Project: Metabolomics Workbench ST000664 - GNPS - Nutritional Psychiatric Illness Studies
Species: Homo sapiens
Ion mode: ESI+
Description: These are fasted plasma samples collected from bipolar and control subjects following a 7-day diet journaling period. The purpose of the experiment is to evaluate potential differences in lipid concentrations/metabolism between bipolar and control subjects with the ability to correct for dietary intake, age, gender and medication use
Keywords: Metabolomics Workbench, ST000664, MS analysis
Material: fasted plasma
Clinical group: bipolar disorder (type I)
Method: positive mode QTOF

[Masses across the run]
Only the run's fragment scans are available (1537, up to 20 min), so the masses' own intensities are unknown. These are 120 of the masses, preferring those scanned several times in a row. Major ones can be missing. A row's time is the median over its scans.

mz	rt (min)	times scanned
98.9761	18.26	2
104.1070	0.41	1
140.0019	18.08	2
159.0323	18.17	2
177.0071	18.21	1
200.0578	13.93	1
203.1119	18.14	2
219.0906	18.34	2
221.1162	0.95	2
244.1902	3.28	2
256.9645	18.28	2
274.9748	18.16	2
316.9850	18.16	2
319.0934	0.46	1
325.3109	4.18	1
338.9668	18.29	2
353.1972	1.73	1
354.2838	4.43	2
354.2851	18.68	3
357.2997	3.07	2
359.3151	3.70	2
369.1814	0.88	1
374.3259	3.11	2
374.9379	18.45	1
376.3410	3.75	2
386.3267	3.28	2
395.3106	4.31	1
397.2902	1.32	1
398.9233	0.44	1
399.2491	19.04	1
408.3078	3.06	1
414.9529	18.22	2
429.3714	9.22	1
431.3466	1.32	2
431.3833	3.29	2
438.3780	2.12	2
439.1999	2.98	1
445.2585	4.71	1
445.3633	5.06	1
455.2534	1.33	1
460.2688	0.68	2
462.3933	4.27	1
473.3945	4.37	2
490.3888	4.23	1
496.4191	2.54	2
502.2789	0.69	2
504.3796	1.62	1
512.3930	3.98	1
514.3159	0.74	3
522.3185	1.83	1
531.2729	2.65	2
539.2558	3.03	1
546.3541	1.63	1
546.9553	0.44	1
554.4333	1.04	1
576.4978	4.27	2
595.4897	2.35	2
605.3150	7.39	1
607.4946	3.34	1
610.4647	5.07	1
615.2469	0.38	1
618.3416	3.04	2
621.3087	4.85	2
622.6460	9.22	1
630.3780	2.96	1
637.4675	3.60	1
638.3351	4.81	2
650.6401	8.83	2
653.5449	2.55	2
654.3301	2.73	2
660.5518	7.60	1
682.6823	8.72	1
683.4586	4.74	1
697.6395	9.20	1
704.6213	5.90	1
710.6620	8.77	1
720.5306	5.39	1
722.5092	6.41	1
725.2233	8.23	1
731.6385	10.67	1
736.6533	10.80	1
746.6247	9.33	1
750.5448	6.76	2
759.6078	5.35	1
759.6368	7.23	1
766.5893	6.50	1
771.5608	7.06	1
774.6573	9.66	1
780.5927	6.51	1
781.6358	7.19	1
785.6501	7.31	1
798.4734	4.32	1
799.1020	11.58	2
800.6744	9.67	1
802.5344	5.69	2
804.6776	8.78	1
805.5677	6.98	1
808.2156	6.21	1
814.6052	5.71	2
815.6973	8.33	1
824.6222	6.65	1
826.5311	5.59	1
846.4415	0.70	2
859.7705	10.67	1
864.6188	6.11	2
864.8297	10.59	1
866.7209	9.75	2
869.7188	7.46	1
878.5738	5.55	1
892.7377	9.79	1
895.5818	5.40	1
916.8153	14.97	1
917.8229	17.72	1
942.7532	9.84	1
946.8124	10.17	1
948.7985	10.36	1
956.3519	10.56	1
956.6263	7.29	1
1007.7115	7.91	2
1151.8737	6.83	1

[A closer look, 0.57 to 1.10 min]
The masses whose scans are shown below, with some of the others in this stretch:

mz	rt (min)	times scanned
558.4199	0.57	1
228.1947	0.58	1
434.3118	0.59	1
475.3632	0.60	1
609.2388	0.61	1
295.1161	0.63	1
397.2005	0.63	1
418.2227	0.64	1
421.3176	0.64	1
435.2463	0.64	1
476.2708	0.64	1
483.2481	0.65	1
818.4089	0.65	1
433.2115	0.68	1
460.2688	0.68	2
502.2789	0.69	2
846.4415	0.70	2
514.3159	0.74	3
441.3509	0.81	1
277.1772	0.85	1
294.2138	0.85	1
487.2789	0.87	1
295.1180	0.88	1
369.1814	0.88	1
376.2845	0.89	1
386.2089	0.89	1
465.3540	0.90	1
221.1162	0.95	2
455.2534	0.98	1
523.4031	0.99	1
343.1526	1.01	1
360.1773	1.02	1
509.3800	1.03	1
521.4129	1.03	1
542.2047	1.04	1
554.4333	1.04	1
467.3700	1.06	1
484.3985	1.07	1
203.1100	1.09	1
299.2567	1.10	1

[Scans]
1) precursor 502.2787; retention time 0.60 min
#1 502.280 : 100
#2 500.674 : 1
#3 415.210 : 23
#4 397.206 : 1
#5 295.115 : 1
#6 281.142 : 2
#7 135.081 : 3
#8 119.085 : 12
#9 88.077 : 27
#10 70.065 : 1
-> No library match. Formula candidates: C28H40NO7+ 0.48. Small ions: 119.085 C9H11+, 88.077 C4H10NO+.

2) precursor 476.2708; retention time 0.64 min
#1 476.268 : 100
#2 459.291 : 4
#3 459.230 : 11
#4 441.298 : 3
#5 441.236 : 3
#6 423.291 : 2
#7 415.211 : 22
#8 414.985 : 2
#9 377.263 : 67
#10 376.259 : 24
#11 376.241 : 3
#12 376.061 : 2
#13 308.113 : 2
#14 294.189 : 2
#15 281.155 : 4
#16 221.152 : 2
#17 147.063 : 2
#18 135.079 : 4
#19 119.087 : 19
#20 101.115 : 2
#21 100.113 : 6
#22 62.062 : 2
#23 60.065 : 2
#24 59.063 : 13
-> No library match. No confident formula. Small ions: 119.087 C9H11+, 100.113 C6H14N+.

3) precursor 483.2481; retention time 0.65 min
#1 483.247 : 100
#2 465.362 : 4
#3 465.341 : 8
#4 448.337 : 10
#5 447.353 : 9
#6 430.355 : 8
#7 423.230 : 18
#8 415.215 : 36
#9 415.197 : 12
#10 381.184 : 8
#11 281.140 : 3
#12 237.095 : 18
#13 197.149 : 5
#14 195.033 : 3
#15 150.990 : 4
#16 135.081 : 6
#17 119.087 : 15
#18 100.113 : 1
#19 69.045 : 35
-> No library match. No confident formula. Losses from the precursor: C2H4O2 to 423.230. Small ions: 135.081 C9H11O+, 69.045 C3H5N2+.

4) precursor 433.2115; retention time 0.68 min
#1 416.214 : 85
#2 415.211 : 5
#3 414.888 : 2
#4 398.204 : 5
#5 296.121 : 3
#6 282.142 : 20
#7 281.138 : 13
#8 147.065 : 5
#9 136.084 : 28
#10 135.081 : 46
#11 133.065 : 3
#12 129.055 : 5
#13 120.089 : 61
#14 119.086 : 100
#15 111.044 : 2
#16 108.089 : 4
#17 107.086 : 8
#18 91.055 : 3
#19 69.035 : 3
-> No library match. No confident formula. Small ions: 119.086 C9H11+, 107.086 C8H11+.

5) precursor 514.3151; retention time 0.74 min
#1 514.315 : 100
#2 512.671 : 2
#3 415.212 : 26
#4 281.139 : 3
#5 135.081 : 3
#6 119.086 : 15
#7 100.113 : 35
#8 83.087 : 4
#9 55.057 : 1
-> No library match. Formula candidates: C30H44NO6+ 0.67. Small ions: 119.086 C9H11+, 100.113 C6H14N+, 83.087 C6H11+.

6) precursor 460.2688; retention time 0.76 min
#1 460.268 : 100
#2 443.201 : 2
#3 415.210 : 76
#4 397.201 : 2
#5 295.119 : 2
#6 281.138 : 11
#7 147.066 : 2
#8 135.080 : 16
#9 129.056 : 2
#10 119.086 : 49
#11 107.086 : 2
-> Ion formula probably C26H38NO6+.

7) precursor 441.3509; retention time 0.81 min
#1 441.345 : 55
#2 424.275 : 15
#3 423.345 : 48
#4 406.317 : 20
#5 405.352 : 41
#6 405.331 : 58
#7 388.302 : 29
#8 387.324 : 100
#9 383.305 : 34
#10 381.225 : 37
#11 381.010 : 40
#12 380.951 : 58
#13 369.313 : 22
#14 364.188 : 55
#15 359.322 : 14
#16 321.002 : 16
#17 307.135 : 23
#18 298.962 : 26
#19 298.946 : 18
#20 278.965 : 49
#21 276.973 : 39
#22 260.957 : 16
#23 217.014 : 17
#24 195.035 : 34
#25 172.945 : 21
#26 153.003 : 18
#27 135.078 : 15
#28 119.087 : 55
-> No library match. No confident formula. Losses from the precursor: H2O + NH3 to 406.317, 2 H2O to 405.331.

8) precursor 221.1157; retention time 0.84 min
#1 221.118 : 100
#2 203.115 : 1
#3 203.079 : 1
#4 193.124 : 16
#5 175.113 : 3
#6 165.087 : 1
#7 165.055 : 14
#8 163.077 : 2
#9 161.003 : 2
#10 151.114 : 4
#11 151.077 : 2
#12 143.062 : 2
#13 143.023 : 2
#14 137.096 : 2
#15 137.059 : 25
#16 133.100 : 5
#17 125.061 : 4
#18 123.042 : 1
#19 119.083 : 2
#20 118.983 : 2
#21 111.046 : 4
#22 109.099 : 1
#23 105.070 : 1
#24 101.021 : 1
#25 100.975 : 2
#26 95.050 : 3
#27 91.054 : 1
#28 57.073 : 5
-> Ion formula probably C13H17O3+. A better scan would help confirm this.

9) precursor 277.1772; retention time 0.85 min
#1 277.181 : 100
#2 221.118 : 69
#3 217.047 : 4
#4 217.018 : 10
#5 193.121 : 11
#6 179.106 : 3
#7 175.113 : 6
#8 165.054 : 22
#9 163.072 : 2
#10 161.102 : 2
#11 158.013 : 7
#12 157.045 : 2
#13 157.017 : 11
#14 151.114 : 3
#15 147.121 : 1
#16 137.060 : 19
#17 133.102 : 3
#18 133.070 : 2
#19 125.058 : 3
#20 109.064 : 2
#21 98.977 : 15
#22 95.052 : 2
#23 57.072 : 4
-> Ion formula probably C17H25O3+. A better scan would help confirm this.

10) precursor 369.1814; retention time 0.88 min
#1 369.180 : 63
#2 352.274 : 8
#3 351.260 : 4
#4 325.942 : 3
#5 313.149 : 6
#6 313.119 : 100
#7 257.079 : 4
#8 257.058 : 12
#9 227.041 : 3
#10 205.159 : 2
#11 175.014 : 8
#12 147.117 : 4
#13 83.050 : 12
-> Ion formula probably C21H25N2O4+.

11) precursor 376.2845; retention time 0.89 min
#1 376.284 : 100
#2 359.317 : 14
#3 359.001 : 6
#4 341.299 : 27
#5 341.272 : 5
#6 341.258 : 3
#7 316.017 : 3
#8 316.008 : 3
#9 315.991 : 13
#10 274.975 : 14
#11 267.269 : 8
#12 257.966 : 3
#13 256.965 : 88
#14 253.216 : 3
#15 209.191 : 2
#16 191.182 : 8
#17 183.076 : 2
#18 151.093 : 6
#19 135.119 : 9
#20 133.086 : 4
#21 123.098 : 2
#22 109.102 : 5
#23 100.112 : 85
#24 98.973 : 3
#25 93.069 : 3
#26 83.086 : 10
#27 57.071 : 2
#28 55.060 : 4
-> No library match. No confident formula. Small ions: 109.102 C8H13+, 100.112 C6H14N+, 83.086 C6H11+.

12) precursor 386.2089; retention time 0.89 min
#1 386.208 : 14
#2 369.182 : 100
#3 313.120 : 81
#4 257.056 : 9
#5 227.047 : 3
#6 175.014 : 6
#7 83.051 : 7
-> Ion formula probably C19H33NO5P+.

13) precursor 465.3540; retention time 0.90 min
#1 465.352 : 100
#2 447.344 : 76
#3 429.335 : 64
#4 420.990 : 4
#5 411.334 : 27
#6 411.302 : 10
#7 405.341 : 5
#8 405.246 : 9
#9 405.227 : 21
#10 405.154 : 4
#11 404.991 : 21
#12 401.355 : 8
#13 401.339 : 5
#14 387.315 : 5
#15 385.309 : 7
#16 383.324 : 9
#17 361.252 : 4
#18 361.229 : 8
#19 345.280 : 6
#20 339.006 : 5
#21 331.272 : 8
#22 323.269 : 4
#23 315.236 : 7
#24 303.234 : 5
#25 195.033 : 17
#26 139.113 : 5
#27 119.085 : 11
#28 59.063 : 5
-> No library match. No confident formula. Losses from the precursor: H2O to 447.344, 2 H2O to 429.335.

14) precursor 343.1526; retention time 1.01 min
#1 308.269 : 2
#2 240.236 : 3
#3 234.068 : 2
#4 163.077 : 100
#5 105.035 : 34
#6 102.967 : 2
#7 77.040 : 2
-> [M+H]+ of C20H22O5; best candidate, uncertain: Di(propylene glycol) dibenzoate, CC(COCC(C)OC(=O)c1ccccc1)OC(=O)c1ccccc1. Class: Benzene and substituted derivatives. A better scan would help confirm this.
Ranked candidates for C20H22O5 [M+H]+: 0.57 Di(propylene glycol) dibenzoate, CC(COCC(C)OC(=O)c1ccccc1)OC(=O)c1ccccc1; 0.10 2-(2-benzoyloxypropoxy)propyl benzoate, CC(COC(=O)c1ccccc1)OCC(C)OC(=O)c1ccccc1; 0.09 3-(3-benzoyloxypropoxy)propyl benzoate, O=C(OCCCOCCCOC(=O)c1ccccc1)c1ccccc1; 0.08 2-(1-benzoyloxypropan-2-yloxy)propyl benzoate, CC(COC(=O)c1ccccc1)OC(C)COC(=O)c1ccccc1; 0.16 none of these

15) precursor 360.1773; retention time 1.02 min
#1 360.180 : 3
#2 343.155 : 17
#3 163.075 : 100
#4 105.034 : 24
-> Comes out with scan 14, and the two masses fit one molecule, C20H22O5, as [M+H]+ there and [M+NH4]+ here. Tentatively Di(propylene glycol) dibenzoate, CC(COCC(C)OC(=O)c1ccccc1)OC(=O)c1ccccc1 or a related isomer (C20H22O5, [M+NH4]+).
Ranked candidates for C20H22O5 [M+NH4]+: 0.40 Di(propylene glycol) dibenzoate, CC(COCC(C)OC(=O)c1ccccc1)OC(=O)c1ccccc1; 0.08 3-(3-benzoyloxypropoxy)propyl benzoate, O=C(OCCCOCCCOC(=O)c1ccccc1)c1ccccc1; 0.04 2-(2-benzoyloxypropoxy)propyl benzoate, CC(COC(=O)c1ccccc1)OCC(C)OC(=O)c1ccccc1; 0.03 2-(1-benzoyloxypropan-2-yloxy)propyl benzoate, CC(COC(=O)c1ccccc1)OC(C)COC(=O)c1ccccc1; 0.45 none of these

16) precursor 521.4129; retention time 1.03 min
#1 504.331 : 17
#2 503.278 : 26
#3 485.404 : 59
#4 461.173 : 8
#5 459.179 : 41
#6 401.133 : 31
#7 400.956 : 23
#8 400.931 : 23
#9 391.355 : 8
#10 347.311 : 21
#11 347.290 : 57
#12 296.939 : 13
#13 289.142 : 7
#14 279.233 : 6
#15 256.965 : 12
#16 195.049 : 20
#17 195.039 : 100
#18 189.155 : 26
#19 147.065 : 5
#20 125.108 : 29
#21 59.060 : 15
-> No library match. No confident formula. Small ions: 125.108 C7H13N2+, 59.060 C2H7N2+.

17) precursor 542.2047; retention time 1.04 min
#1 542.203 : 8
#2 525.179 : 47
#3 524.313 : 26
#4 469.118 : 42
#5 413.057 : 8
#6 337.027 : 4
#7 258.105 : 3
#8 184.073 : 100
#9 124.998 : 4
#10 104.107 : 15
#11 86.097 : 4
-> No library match. Formula candidates: C34H28N3O4+ 0.09. Losses from the precursor: NH3 to 525.179. Small ions: 104.107 C5H14NO+.

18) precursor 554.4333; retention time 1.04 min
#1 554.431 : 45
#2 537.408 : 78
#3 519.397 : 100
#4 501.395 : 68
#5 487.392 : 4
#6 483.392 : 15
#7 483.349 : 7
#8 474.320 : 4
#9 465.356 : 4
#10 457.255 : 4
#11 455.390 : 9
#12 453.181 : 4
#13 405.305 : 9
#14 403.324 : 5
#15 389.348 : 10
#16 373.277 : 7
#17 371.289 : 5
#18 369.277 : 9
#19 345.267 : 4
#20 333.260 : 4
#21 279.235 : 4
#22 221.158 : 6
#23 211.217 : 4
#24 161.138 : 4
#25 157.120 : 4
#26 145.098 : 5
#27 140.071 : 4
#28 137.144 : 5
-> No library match. No confident formula. Losses from the precursor: NH3 to 537.408, H2O + NH3 to 519.397.

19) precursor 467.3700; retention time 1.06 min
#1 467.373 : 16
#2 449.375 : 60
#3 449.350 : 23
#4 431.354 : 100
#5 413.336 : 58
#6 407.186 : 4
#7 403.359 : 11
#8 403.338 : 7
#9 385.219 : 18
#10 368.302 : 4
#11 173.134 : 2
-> Ion formula probably C28H51O5+. A better scan would help confirm this.

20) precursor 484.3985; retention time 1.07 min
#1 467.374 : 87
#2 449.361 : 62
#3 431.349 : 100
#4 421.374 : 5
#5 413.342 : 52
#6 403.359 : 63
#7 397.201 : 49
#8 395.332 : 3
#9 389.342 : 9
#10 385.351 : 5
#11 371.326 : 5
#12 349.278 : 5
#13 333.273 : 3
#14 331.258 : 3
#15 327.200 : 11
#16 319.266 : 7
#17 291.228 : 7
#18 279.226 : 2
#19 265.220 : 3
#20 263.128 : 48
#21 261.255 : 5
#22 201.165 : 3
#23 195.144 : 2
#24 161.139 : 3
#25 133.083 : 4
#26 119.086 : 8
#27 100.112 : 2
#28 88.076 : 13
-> Ion formula probably C28H54NO5+.

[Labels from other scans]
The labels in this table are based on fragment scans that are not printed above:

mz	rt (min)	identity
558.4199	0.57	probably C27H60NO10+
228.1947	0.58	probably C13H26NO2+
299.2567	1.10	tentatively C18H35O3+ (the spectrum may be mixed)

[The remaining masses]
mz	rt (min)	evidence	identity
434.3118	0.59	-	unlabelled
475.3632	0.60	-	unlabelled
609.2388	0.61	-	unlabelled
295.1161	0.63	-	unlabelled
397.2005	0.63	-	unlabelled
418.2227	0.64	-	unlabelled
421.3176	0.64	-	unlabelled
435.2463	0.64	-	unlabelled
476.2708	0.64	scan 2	unlabelled
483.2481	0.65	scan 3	unlabelled
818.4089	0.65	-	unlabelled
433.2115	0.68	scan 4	unlabelled
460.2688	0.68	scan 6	tentatively C26H38NO6+
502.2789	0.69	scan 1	unlabelled
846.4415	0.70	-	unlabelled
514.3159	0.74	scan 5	unlabelled
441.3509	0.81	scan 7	unlabelled
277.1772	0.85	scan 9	tentatively C17H25O3+
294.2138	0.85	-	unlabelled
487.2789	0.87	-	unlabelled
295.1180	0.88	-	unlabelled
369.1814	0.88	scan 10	tentatively C21H25N2O4+
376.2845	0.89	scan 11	unlabelled
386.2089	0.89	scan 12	tentatively C19H33NO5P+
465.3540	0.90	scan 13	unlabelled
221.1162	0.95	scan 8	tentatively C13H17O3+
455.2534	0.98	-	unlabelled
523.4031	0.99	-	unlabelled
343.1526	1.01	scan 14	tentatively Di(propylene glycol) dibenzoate, C20H22O5 [M+H]+, usually a lab contaminant
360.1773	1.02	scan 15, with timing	probably [M+NH4]+ of the molecule that gives 343.1526 (tentatively Di(propylene glycol) dibenzoate), usually a lab contaminant
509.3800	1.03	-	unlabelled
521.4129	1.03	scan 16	unlabelled
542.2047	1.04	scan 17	unlabelled
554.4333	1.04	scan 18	unlabelled
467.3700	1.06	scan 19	tentatively C28H51O5+
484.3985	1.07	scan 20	tentatively C28H54NO5+
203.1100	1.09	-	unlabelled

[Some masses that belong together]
- At 1.01 min, 2 masses probably come from one molecule, tentatively Di(propylene glycol) dibenzoate (C20H22O5), usually a lab contaminant: 343.1526 [M+H]+ and 360.1773 [M+NH4]+.